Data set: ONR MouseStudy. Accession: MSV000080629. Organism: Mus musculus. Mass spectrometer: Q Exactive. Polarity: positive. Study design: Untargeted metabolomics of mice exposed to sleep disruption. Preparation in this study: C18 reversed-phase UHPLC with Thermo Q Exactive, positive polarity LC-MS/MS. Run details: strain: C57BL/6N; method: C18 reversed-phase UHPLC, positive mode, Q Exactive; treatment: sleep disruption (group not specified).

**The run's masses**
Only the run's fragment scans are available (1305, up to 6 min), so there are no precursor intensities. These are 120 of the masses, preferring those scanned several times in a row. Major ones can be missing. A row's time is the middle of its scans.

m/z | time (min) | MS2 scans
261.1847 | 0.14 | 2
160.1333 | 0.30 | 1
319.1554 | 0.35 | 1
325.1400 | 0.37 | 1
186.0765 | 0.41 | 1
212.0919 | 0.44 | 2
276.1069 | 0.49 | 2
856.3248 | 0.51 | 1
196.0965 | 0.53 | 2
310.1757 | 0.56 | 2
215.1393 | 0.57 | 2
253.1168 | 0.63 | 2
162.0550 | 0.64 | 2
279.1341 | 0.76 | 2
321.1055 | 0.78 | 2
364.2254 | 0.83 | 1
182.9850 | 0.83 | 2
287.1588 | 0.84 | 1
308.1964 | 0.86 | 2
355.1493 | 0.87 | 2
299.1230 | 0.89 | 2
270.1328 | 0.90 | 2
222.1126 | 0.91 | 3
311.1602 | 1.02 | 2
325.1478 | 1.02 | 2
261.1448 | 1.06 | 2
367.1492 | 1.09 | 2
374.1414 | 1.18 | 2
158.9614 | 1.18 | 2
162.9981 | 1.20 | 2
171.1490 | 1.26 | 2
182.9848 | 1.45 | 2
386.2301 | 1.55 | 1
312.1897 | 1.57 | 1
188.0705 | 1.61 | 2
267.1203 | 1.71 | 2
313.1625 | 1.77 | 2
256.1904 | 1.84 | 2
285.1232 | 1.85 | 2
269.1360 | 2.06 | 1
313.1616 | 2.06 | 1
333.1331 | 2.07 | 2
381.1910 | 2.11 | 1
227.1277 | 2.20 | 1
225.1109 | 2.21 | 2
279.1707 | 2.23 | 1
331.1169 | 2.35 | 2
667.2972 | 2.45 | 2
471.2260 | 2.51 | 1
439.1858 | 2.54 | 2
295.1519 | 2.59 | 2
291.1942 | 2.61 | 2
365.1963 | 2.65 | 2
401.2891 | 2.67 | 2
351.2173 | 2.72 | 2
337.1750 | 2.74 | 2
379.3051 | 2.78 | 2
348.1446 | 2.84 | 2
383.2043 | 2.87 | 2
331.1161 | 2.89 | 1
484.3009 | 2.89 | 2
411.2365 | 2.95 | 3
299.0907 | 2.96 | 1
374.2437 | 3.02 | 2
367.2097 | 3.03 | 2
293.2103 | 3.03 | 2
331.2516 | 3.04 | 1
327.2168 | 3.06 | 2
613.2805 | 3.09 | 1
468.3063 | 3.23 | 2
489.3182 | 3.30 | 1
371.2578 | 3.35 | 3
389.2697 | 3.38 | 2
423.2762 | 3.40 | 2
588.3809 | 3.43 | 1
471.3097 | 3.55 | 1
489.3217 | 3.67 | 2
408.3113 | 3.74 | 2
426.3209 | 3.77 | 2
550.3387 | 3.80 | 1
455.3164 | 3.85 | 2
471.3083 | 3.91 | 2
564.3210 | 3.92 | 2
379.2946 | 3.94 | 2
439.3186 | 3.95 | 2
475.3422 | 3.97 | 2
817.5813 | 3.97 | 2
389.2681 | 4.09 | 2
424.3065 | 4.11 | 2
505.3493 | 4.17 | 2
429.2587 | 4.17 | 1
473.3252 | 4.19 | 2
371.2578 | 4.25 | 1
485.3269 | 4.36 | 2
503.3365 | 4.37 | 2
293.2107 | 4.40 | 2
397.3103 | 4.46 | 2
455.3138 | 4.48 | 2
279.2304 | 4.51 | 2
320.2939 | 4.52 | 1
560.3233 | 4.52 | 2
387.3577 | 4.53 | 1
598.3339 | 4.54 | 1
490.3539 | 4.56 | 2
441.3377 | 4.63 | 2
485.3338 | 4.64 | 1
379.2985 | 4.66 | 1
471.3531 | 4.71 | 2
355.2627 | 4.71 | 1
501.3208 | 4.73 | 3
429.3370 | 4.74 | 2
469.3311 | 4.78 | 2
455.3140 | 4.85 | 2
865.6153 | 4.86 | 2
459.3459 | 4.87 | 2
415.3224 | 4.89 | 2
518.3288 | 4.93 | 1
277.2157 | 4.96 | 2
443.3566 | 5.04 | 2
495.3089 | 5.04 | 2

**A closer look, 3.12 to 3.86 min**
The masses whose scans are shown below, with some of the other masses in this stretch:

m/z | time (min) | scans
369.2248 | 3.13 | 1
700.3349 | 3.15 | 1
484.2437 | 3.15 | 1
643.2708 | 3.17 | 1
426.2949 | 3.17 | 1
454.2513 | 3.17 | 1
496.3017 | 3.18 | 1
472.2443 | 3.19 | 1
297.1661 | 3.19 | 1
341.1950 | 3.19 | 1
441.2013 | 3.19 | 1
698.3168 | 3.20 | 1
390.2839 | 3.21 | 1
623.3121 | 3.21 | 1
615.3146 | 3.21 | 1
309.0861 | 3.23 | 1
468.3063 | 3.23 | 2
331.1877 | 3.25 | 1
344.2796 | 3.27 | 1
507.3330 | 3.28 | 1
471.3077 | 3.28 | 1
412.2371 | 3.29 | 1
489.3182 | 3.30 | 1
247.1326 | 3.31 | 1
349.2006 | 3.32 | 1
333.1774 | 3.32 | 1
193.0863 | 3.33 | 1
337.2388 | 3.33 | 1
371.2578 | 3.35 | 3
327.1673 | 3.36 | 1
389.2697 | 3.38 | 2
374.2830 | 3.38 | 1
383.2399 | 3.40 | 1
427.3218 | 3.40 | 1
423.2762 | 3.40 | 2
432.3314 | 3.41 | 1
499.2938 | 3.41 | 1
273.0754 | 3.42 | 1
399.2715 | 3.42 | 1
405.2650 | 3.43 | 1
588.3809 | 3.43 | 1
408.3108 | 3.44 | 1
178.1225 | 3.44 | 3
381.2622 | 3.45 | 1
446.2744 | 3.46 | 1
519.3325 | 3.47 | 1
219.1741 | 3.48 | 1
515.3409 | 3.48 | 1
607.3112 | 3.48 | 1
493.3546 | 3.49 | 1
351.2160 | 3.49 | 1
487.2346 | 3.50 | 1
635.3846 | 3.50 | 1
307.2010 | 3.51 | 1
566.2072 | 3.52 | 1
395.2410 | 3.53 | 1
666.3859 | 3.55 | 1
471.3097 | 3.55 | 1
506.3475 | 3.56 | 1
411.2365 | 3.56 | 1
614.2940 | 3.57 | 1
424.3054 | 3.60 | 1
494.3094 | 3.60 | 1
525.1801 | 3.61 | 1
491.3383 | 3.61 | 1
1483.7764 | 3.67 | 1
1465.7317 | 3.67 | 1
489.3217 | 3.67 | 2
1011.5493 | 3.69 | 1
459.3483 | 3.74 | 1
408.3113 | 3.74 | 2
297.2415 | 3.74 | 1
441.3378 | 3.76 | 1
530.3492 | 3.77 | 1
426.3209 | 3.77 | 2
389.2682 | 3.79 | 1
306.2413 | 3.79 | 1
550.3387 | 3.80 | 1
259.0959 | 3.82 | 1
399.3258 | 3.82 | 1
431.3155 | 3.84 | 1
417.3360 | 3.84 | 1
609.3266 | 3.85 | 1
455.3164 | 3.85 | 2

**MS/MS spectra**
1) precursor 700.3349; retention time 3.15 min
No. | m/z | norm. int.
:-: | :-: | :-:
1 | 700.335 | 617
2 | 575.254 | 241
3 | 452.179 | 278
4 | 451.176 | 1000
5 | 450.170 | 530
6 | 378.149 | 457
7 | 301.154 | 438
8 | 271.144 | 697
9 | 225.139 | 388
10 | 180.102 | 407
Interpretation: No confident match or formula.

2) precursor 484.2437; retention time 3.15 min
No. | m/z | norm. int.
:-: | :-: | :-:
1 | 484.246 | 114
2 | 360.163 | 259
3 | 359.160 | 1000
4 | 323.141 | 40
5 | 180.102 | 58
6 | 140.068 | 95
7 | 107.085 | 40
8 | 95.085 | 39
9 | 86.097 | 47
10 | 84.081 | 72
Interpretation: Tentative composition C26H34N3O6+. The call may need more than this one scan.
Peak formulas, by exact mass: 84.081: C5H10N+; 86.097: C5H12N+; 107.085: C8H11+; 180.102: C10H14NO2+; 323.141: C24H19O+; 359.160: C19H23N2O5+ loss of C7H11NO; 484.246: precursor

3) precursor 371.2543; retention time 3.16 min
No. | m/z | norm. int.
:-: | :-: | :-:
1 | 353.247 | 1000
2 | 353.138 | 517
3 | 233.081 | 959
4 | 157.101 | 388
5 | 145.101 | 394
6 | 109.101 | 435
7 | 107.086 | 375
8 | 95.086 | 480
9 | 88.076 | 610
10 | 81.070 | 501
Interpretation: By mass alone: 157.101 C12H13+, 145.101 C11H13+, 109.101 C8H13+, 107.086 C8H11+, 95.086 C7H11+, 88.076 C4H10NO+, 81.070 C6H9+.

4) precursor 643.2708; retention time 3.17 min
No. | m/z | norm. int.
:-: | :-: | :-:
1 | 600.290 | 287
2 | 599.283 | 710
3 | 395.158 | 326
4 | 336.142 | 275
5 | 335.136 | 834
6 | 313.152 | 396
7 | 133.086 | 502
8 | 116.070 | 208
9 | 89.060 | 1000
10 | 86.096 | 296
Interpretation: C33H40N4NaO8+; most likely C33H40N4O8 as [M+Na]+. No structure assigned.
Peak formulas, by exact mass: 86.096: C5H12N+; 116.070: C5H10NO2+; 599.283: C32H40N4NaO6+ loss of CO2

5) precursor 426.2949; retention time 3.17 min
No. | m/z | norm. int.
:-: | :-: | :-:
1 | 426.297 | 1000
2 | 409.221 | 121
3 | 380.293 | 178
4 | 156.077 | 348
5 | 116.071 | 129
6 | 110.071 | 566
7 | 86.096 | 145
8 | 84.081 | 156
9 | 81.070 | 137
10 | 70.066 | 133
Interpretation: Tentative composition C22H40N3O5+.
Peak formulas, by exact mass: 70.066: C4H8N+; 81.070: C6H9+; 84.081: C5H10N+; 86.096: C5H12N+; 110.071: C5H8N3+; 116.071: C5H10NO2+; 156.077: C6H10N3O2+; 380.293: C21H38N3O3+ loss of CH2O2; 426.297: precursor

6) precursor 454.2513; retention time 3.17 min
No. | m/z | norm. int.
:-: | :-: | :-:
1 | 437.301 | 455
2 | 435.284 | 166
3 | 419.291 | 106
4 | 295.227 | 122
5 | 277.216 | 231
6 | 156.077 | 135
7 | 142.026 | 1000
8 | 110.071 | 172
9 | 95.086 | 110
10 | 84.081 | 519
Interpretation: By mass alone: 95.086 C7H11+, 84.081 C5H10N+. Possible markers: 84.081 (lysine or pipecolate immonium).

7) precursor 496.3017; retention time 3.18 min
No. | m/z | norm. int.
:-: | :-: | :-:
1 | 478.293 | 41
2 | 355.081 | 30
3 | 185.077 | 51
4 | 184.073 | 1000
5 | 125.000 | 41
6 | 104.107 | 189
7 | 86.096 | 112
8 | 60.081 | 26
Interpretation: Lipid PC 15:0 (C23H46NO8P, [M+H]+); chains and positions are not fixed.
Peak formulas, by exact mass: 86.096: C5H12N+; 104.107: C5H14NO+; 125.000: C2H6O4P+; 184.073: C5H15NO4P+; 478.293: C23H45NO7P+ loss of H2O

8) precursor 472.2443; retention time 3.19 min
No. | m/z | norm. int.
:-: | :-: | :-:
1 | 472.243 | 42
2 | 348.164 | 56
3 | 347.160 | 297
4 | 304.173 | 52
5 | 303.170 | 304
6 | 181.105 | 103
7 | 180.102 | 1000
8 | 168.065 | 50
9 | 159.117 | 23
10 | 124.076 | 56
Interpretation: Candidate ion formulas, none certain: C25H34N3O6+, score 0.17.

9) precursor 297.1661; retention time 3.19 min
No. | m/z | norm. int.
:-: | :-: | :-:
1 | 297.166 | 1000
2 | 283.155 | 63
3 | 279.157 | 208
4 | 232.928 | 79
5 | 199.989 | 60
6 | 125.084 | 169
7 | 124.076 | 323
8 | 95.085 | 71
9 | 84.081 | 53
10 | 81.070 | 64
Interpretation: Losses from the precursor: H2O to 279.157. By mass alone: 95.085 C7H11+, 84.081 C5H10N+, 81.070 C6H9+. Possible markers: 84.081 (lysine or pipecolate immonium).

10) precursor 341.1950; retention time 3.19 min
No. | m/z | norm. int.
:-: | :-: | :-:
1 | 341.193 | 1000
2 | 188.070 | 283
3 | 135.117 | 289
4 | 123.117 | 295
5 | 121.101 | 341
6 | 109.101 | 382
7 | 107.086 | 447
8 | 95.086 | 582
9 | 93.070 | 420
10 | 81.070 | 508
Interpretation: By mass alone: 135.117 C10H15+, 123.117 C9H15+, 109.101 C8H13+, 107.086 C8H11+, 95.086 C7H11+, 93.070 C7H9+, 81.070 C6H9+.

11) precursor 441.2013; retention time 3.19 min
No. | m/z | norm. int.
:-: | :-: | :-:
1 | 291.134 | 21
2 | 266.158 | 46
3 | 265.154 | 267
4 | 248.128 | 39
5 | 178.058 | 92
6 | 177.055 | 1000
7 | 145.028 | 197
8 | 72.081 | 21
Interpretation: C24H28N2O6, seen as [M+H]+. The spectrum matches Diferuloyl putrescine, COc1cc(C=CC(=O)NCCCCNC(=O)C=Cc2ccc(O)c(OC)c2)ccc1O (MSI level 2). Compound class: Phenols.
Peak formulas, by exact mass: 145.028: C9H5O2+; 177.055: C10H9O3+ feruloyl acylium; 248.128: C14H18NO3+ loss of C10H11NO3; 265.154: C14H21N2O3+ loss of C10H8O3; 291.134: C15H19N2O4+ loss of C9H10O2

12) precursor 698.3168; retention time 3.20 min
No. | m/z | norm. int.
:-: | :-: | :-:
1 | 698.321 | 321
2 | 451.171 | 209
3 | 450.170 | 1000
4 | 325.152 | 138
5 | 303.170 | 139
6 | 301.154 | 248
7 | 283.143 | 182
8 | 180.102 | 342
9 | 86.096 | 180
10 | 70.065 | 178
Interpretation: Tentative composition C35H48N5O8S+. This scan alone may not settle the call.
Peak formulas, by exact mass: 70.065: C4H8N+; 86.096: C5H12N+; 180.102: C10H14NO2+; 303.170: C17H23N2O3+; 450.170: C21H28N3O6S+; 698.321: precursor

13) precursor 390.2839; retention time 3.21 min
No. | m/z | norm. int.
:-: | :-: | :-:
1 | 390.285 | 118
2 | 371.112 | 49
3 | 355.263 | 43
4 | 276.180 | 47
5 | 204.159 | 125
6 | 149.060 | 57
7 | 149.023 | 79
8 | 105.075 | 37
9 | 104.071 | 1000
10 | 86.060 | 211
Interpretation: Candidate ion formulas, none certain: C20H40NO6+, score 0.46. By mass alone: 104.071 C4H10NO2+, 86.060 C4H8NO+.

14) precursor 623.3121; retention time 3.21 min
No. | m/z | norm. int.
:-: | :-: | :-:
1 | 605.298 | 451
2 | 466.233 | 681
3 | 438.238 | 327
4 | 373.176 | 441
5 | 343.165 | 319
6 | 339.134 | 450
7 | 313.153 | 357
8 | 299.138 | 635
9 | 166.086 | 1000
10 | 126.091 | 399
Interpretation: Candidate ion formulas, none certain: C38H43N2O6+, score 0.28.

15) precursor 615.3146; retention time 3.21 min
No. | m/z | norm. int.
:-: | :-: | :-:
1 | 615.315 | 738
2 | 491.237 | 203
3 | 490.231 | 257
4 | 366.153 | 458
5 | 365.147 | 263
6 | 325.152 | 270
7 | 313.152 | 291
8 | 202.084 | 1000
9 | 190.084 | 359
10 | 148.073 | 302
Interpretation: Tentatively Urobilinogen, CCC1=C(C)C(Cc2[nH]c(Cc3[nH]c(CC4NC(=O)C(C)=C4CC)c(C)c3CCC(=O)O)c(CCC(=O)O)c2C)NC1=O (C33H44N4O6, [M+Na]+). Likely class: Tetrapyrroles and derivatives.
Structure candidates for C33H44N4O6 [M+Na]+, most likely first: Urobilinogen, CCC1=C(C)C(Cc2[nH]c(Cc3[nH]c(CC4NC(=O)C(C)=C4CC)c(C)c3CCC(=O)O)c(CCC(=O)O)c2C)NC1=O: 0.64; CCC1=C(C)C(Cc2[nH]c(Cc3[nH]c(CC4NC(=O)C(CC)=C4C)c(C)c3CCC(=O)O)c(CCC(=O)O)c2C)NC1=O: 0.04; none of these: 0.32
Peak formulas, by exact mass: 148.073: C7H11NNaO+; 190.084: C9H13NNaO2+; 202.084: C10H13NNaO2+; 491.237: C26H34N3NaO5+•; 615.315: precursor

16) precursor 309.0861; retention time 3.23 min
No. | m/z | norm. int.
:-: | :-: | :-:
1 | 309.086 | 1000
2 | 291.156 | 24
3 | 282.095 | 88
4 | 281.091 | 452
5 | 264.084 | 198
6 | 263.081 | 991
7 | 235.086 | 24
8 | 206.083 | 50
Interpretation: Likely Flazin, O=C(O)c1cc2c([nH]c3ccccc32)c(-c2ccc(CO)o2)n1 (C17H12N2O4, [M+H]+).
Structure candidates for C17H12N2O4 [M+H]+, most likely first: Flazin, O=C(O)c1cc2c([nH]c3ccccc32)c(-c2ccc(CO)o2)n1: 0.75; none of these: 0.25
Peak formulas, by exact mass: 263.081: C16H11N2O2+ loss of CH2O2; 281.091: C16H13N2O3+ loss of CO; 309.086: precursor

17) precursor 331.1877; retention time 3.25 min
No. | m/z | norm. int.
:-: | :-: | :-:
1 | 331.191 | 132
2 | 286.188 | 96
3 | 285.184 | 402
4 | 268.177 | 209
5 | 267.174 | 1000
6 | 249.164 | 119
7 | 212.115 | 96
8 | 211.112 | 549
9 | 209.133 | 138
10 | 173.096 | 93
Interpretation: Tentatively 15-Hydroxy-7-oxodehydroabietic acid, CC(C)(O)c1ccc2c(c1)C(=O)CC1C(C)(C(=O)O)CCCC21C or a related isomer (C20H26O4, [M+H]+). Likely class: Prenol lipids.
Structure candidates for C20H26O4 [M+H]+, most likely first: 15-Hydroxy-7-oxodehydroabietic acid, CC(C)(O)c1ccc2c(c1)C(=O)CC1C(C)(C(=O)O)CCCC21C: 0.25; C=C(CO)c1ccc2c(c1)C(O)CC1C(C)(C(=O)O)CCCC21C: 0.12; none of these: 0.63
Peak formulas, by exact mass: 173.096: C12H13O+ loss of C8H14O3; 209.133: C16H17+ loss of C4H10O4; 211.112: C15H15O+ loss of C5H12O3; 249.164: C19H21+; 267.174: C19H23O+ loss of CH2O2 + H2O; 285.184: C19H25O2+ loss of CH2O2; 331.191: precursor

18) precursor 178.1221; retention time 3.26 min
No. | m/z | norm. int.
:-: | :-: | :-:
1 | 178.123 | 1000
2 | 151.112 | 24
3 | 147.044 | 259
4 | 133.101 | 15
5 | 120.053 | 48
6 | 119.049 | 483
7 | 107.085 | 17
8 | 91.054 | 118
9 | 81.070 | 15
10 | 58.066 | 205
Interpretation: C11H16NO+; most likely C11H16NO as [M]+. No structure assigned.
Structure candidates for C11H16NO [M]+, most likely first: (2-formylphenyl)methyl-trimethylazanium, C[N+](C)(C)Cc1ccccc1C=O: 0.31; trimethyl(phenacyl)azanium, C[N+](C)(C)CC(=O)c1ccccc1: 0.18; (3-formylphenyl)methyl-trimethylazanium, C[N+](C)(C)Cc1cccc(C=O)c1: 0.11; none of these: 0.40
Peak formulas, by exact mass: 58.066: C3H8N+ loss of C8H8O; 91.054: C7H7+ loss of C4H9NO; 119.049: C8H7O+ loss of C3H9N; 151.112: C10H15O+ loss of HCN; 178.123: precursor

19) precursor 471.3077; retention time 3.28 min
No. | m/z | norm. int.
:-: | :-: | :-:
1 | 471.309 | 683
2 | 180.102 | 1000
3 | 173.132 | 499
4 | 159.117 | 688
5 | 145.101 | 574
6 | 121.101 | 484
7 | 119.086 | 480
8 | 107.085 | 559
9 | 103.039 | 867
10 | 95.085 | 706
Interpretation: Candidate ion formulas, none certain: C24H43N2O7+, score 0.17. By mass alone: 173.132 C13H17+, 159.117 C12H15+, 145.101 C11H13+, 119.086 C9H11+, 107.085 C8H11+, 103.039 C4H7O3+, 95.085 C7H11+.

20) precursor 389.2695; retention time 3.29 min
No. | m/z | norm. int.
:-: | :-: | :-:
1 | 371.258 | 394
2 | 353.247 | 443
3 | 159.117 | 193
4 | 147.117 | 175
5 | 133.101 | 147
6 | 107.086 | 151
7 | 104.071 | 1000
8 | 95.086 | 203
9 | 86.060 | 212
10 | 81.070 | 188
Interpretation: Tentative composition C24H37O4+.
Peak formulas, by exact mass: 81.070: C6H9+; 95.086: C7H11+; 107.086: C8H11+; 133.101: C10H13+; 147.117: C11H15+; 159.117: C12H15+; 353.247: C24H33O2+ loss of 2 H2O; 371.258: C24H35O3+ loss of H2O

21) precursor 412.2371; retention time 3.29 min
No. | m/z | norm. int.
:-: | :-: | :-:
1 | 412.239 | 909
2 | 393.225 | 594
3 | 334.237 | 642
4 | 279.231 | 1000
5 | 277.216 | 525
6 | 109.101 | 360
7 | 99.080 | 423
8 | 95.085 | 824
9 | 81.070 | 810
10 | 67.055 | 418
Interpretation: Tentative composition C18H38NO7S+. This scan alone may not settle the call.
Peak formulas, by exact mass: 67.055: C5H7+; 81.070: C6H9+; 95.085: C7H11+; 99.080: C6H11O+; 109.101: C8H13+; 412.239: precursor

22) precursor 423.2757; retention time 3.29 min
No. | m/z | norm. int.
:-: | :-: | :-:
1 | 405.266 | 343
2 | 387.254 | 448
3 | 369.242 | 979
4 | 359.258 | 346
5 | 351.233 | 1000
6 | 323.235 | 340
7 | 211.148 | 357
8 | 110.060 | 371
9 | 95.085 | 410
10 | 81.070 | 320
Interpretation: Candidate ion formulas, none certain: C25H35N4O2+, score 0.45. Losses from the precursor: H2O to 405.266, 2 H2O to 387.254. By mass alone: 95.085 C7H11+, 81.070 C6H9+.

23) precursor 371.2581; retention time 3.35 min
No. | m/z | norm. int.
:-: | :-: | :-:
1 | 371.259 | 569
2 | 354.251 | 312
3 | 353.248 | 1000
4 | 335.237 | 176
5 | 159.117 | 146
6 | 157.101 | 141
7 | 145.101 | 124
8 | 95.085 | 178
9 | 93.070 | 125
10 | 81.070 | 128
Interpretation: C24H35O3+; most likely C24H38O5 as [M+H-2H2O]+. No structure assigned. Likely class: Steroids and steroid derivatives.
Structure candidates for C24H38O5 [M+H-2H2O]+, most likely first: CC(CCC(=O)O)C1CCC2C3C(=CC(O)C12C)C1(C)CCC(O)CC1CC3O: 0.12; CC(CCC(=O)O)C1CCC2C3C(=O)C(O)C4CC(O)CCC4(C)C3CCC12C: 0.10; CC(CCC(=O)O)C1CCC2C3C(O)C=C4CC(O)CCC4(C)C3C(O)CC12C: 0.03; none of these: 0.75
Peak formulas, by exact mass: 81.070: C6H9+; 93.070: C7H9+; 95.085: C7H11+; 145.101: C11H13+; 157.101: C12H13+; 159.117: C12H15+; 335.237: C24H31O+ loss of 2 H2O; 353.248: C24H33O2+ loss of H2O; 371.259: precursor

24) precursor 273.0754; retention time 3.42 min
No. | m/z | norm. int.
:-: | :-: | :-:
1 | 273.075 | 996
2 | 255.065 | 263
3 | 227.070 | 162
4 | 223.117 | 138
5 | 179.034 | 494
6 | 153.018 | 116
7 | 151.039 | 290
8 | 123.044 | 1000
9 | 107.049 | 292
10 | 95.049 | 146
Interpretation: C15H13O5+; most likely C15H12O5 as [M+H]+. No structure assigned. Likely class: Isoflavonoids.
Structure candidates for C15H12O5 [M+H]+, most likely first: BIDD:ER0071, O=C1c2c(O)cc(O)cc2OCC1c1ccc(O)cc1: 0.52; 6-Hydroxydihydrodaidzein, O=C1c2cc(O)c(O)cc2OCC1c1ccc(O)cc1: 0.18; 8-Hydroxydihydrodaidzein, O=C1c2ccc(O)c(O)c2OCC1c1ccc(O)cc1: 0.05; 7,8-dihydroxy-3-(4-hydroxyphenyl)-3,4-dihydrochromen-2-one, O=C1Oc2c(ccc(O)c2O)CC1c1ccc(O)cc1: 0.04; none of these: 0.21
Peak formulas, by exact mass: 95.049: C6H7O+ loss of C9H6O4; 107.049: C7H7O+ loss of C8H6O4; 123.044: C7H7O2+ loss of C8H6O3; 151.039: C8H7O3+ loss of C7H6O2; 153.018: C7H5O4+ loss of C8H8O; 179.034: C9H7O4+ loss of C6H6O; 227.070: C14H11O3+ loss of CH2O2; 255.065: C15H11O4+ loss of H2O; 273.075: precursor

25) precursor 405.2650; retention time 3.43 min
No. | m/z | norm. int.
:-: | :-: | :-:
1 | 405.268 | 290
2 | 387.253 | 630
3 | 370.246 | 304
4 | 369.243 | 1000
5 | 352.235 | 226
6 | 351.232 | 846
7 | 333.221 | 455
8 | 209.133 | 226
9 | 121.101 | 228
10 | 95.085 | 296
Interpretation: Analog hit: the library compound | CC(CCC(=O)O)C1CCC2C3C(=O)C(O)C4CC(O)CCC4(C)C3CCC12C | [M+H]+ | delta -2.0157 | -H2. So [M+H]+ of C24H36O5. The link is tentative.
Peak formulas, by exact mass: 95.085: C7H11+; 209.133: C16H17+; 333.221: C24H29O+; 351.232: C24H31O2+ loss of 3 H2O; 369.243: C24H33O3+ loss of 2 H2O; 387.253: C24H35O4+ loss of H2O; 405.268: precursor

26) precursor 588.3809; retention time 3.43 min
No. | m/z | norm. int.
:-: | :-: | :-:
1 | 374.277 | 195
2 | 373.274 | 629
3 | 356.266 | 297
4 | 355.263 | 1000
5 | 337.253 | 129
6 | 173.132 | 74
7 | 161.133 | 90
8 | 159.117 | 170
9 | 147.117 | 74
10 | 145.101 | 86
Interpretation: By mass alone: 173.132 C13H17+, 161.133 C12H17+, 159.117 C12H15+, 147.117 C11H15+, 145.101 C11H13+.

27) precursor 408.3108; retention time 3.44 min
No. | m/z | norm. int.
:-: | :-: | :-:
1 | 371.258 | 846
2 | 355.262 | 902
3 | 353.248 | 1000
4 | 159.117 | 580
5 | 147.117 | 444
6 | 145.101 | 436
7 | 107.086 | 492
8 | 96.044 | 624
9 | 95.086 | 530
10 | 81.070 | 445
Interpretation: Composition C24H42NO4+; not identified further. Likely class: Steroids and steroid derivatives.
Peak formulas, by exact mass: 81.070: C6H9+; 95.086: C7H11+; 107.086: C8H11+; 145.101: C11H13+; 147.117: C11H15+; 159.117: C12H15+; 355.262: C24H35O2+ loss of 2 H2O + NH3

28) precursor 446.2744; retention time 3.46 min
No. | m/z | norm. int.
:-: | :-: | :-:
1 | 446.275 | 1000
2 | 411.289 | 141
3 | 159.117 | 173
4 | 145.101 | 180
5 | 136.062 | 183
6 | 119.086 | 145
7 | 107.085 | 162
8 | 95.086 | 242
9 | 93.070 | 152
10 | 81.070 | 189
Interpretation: By mass alone: 159.117 C12H15+, 145.101 C11H13+, 119.086 C9H11+, 107.085 C8H11+, 95.086 C7H11+, 93.070 C7H9+, 81.070 C6H9+.

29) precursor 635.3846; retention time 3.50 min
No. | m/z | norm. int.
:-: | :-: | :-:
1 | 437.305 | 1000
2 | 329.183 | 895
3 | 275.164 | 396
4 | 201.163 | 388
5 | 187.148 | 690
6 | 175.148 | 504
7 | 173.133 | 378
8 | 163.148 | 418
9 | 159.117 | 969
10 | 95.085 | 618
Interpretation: By mass alone: 173.133 C13H17+, 163.148 C12H19+, 159.117 C12H15+, 95.085 C7H11+.

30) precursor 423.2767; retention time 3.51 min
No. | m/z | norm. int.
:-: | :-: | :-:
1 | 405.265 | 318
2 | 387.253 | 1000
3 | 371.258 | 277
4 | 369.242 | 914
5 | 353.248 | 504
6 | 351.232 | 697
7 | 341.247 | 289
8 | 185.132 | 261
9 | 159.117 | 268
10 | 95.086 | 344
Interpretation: Losses from the precursor: H2O to 405.265. By mass alone: 159.117 C12H15+, 95.086 C7H11+.

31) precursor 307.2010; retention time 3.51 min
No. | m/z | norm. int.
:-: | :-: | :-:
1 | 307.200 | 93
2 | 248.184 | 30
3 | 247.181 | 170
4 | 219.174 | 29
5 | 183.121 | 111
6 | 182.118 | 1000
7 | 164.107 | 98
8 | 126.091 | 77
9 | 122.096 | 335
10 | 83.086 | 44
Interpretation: Tentative composition C17H27N2O3+.
Peak formulas, by exact mass: 83.086: C6H11+; 122.096: C8H12N+ loss of C9H15NO3; 126.091: C7H12NO+ loss of C10H15NO2; 164.107: C10H14NO+ loss of C7H13NO2; 182.118: C10H16NO2+ loss of C7H11NO; 247.181: C15H23N2O+ loss of C2H4O2; 307.200: precursor

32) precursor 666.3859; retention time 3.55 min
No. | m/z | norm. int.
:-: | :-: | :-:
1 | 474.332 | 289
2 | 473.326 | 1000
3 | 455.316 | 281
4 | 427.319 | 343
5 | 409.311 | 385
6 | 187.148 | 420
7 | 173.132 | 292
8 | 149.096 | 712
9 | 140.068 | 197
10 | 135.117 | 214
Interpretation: C35H56NO11+; most likely C35H52O11 as [M+NH4]+. No structure assigned.
Peak formulas, by exact mass: 135.117: C10H15+; 149.096: C10H13O+; 173.132: C13H17+; 187.148: C14H19+; 409.311: C28H41O2+; 427.319: C28H43O3+; 455.316: C29H43O4+; 473.326: C29H45O5+ loss of C6H11NO6

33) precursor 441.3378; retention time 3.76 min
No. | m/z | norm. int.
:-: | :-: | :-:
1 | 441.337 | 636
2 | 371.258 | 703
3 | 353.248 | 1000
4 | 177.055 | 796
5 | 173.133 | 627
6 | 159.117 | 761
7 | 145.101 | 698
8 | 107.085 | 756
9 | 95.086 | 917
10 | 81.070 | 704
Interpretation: Level 3: related to the [M+H-H2O]+ ion of Asiatic Acid, CC1CCC2(C(=O)O)CCC3(C)C(=CCC4C5(C)CC(O)C(O)C(C)(CO)C5CCC43C)C2C1C, with -CH2O (-30.0106 Da). That gives C29H45O3+. The scaffold is a hypothesis.
Peak formulas, by exact mass: 81.070: C6H9+; 95.086: C7H11+; 107.085: C8H11+; 145.101: C11H13+; 159.117: C12H15+; 173.133: C13H17+; 441.337: precursor

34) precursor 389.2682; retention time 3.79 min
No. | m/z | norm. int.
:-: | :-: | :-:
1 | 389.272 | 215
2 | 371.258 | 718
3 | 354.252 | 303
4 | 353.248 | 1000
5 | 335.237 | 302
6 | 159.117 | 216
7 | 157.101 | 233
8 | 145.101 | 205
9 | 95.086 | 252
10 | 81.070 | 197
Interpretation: C24H37O4+; most likely C24H40O6 as [M+H-2H2O]+. No structure assigned. Likely class: Steroids and steroid derivatives.
Structure candidates, most likely first: 3beta,7alpha,12alpha-Trihydroxychol-5-en-24-oic Acid, CC(CCC(=O)O)C1CCC2C3C(O)C=C4CC(O)CCC4(C)C3CC(O)C12C as [M+H-H2O]+: 0.11; CC(CCC(=O)O)C1CCC2C3C(O)C(O)C4CC(O)CCC4(C)C3CC(O)C12C as [M+H-2H2O]+: 0.05; CC(CCC(=O)O)C1CCC2C3C(=O)C(O)C4CC(O)CCC4(C)C3CCC12C as [M+H-H2O]+: 0.04; none of these: 0.80
Peak formulas, by exact mass: 81.070: C6H9+; 95.086: C7H11+; 145.101: C11H13+; 157.101: C12H13+; 159.117: C12H15+; 335.237: C24H31O+ loss of 3 H2O; 353.248: C24H33O2+ loss of 2 H2O; 371.258: C24H35O3+ loss of H2O; 389.272: precursor

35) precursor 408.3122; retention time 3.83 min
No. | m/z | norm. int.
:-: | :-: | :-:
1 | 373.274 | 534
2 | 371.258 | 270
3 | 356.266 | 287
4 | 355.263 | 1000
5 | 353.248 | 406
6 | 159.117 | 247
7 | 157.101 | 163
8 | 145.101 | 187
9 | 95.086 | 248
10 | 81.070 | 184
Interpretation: C24H42NO4+; most likely C24H38O4 as [M+NH4]+. No structure assigned. Likely class: Steroids and steroid derivatives. This scan alone may not settle the call.
Structure candidates for C24H38O4 [M+NH4]+, most likely first: Apocholic acid, CC(CCC(=O)O)C1CCC2=C3CCC4CC(O)CCC4(C)C3CC(O)C21C: 0.28; 7alpha-hydroxy-3-oxo-5beta-cholan-24-oate, CC(CCC(=O)O)C1CCC2C3C(O)CC4CC(=O)CCC4(C)C3CCC12C: 0.09; none of these: 0.63
Peak formulas, by exact mass: 81.070: C6H9+; 95.086: C7H11+; 145.101: C11H13+; 157.101: C12H13+; 159.117: C12H15+; 355.263: C24H35O2+ loss of 2 H2O + NH3; 373.274: C24H37O3+ loss of H2O + NH3

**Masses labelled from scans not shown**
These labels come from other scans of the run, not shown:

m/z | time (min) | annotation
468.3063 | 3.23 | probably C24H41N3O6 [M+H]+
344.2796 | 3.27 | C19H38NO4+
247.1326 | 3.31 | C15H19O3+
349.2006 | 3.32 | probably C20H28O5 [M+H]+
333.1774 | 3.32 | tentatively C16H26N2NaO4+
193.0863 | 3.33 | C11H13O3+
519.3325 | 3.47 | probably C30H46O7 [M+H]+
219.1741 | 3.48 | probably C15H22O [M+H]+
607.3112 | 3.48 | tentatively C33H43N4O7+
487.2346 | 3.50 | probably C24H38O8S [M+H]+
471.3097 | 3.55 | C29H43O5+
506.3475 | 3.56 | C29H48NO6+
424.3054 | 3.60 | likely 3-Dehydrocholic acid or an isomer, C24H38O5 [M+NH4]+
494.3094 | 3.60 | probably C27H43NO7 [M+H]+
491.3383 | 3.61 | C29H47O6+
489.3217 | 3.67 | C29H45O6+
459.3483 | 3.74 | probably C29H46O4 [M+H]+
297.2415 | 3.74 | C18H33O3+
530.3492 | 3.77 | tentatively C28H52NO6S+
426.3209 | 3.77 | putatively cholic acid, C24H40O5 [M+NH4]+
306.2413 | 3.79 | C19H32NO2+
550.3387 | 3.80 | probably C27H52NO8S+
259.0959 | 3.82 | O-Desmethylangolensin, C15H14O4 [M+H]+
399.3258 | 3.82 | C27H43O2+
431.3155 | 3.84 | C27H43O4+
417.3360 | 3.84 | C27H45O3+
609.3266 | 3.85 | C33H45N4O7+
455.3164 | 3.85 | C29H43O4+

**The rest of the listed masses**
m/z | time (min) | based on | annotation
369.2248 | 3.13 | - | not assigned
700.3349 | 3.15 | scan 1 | not assigned
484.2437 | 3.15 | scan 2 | tentatively C26H34N3O6+
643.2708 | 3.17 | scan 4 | probably C33H40N4O8 [M+Na]+
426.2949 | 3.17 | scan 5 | tentatively C22H40N3O5+
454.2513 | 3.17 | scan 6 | not assigned
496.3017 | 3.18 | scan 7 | PC 15:0, C23H46NO8P [M+H]+
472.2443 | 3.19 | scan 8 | not assigned
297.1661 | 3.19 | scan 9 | not assigned
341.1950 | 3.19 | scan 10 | not assigned
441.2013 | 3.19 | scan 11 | putatively Diferuloyl putrescine, C24H28N2O6 [M+H]+
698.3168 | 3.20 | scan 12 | tentatively C35H48N5O8S+
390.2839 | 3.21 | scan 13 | not assigned
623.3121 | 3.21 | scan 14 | not assigned
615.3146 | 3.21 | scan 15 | tentatively Urobilinogen, C33H44N4O6 [M+Na]+
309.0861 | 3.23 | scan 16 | likely Flazin, C17H12N2O4 [M+H]+
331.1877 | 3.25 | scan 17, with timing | tentatively 15-Hydroxy-7-oxodehydroabietic acid or an isomer, C20H26O4 [M+H]+, though it may just be [M+H-H2O]+ of the molecule that gives 349.2006 (C20H28O5)
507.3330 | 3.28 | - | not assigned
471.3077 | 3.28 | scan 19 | not assigned
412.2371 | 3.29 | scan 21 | tentatively C18H38NO7S+
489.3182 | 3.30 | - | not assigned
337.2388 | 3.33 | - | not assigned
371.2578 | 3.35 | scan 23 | probably C24H38O5 [M+H-2H2O]+
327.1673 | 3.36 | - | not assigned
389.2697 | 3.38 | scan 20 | tentatively C24H37O4+
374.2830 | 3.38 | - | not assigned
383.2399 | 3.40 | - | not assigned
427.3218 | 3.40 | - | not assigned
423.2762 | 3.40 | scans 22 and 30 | not assigned
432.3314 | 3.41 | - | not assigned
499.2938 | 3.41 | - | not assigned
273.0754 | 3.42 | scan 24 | probably C15H12O5 [M+H]+
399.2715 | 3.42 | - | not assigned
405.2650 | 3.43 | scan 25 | probably C24H36O5 [M+H]+
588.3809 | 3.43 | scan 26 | not assigned
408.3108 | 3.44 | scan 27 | C24H42NO4+
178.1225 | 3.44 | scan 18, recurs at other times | probably C11H16NO [M]+ (perhaps background, or a peak's tail)
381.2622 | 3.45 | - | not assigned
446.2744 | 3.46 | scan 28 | not assigned
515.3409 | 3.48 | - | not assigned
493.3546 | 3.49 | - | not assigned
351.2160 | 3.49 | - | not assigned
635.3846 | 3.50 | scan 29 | not assigned
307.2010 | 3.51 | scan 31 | tentatively C17H27N2O3+
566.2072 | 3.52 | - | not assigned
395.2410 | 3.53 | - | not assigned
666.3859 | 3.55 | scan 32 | probably C35H52O11 [M+NH4]+
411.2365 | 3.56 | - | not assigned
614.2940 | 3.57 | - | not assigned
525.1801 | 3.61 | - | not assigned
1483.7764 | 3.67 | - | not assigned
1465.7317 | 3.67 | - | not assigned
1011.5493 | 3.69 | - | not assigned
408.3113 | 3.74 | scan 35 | probably C24H38O4 [M+NH4]+
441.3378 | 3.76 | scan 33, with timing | probably [M+H-H2O]+ of the molecule that gives 459.3483 (C29H46O4)
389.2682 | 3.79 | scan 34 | probably C24H40O6 [M+H-2H2O]+

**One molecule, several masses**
- At 3.74 min, 2 masses probably come from one molecule, C29H46O4: 459.3483 [M+H]+ and 441.3378 [M+H-H2O]+.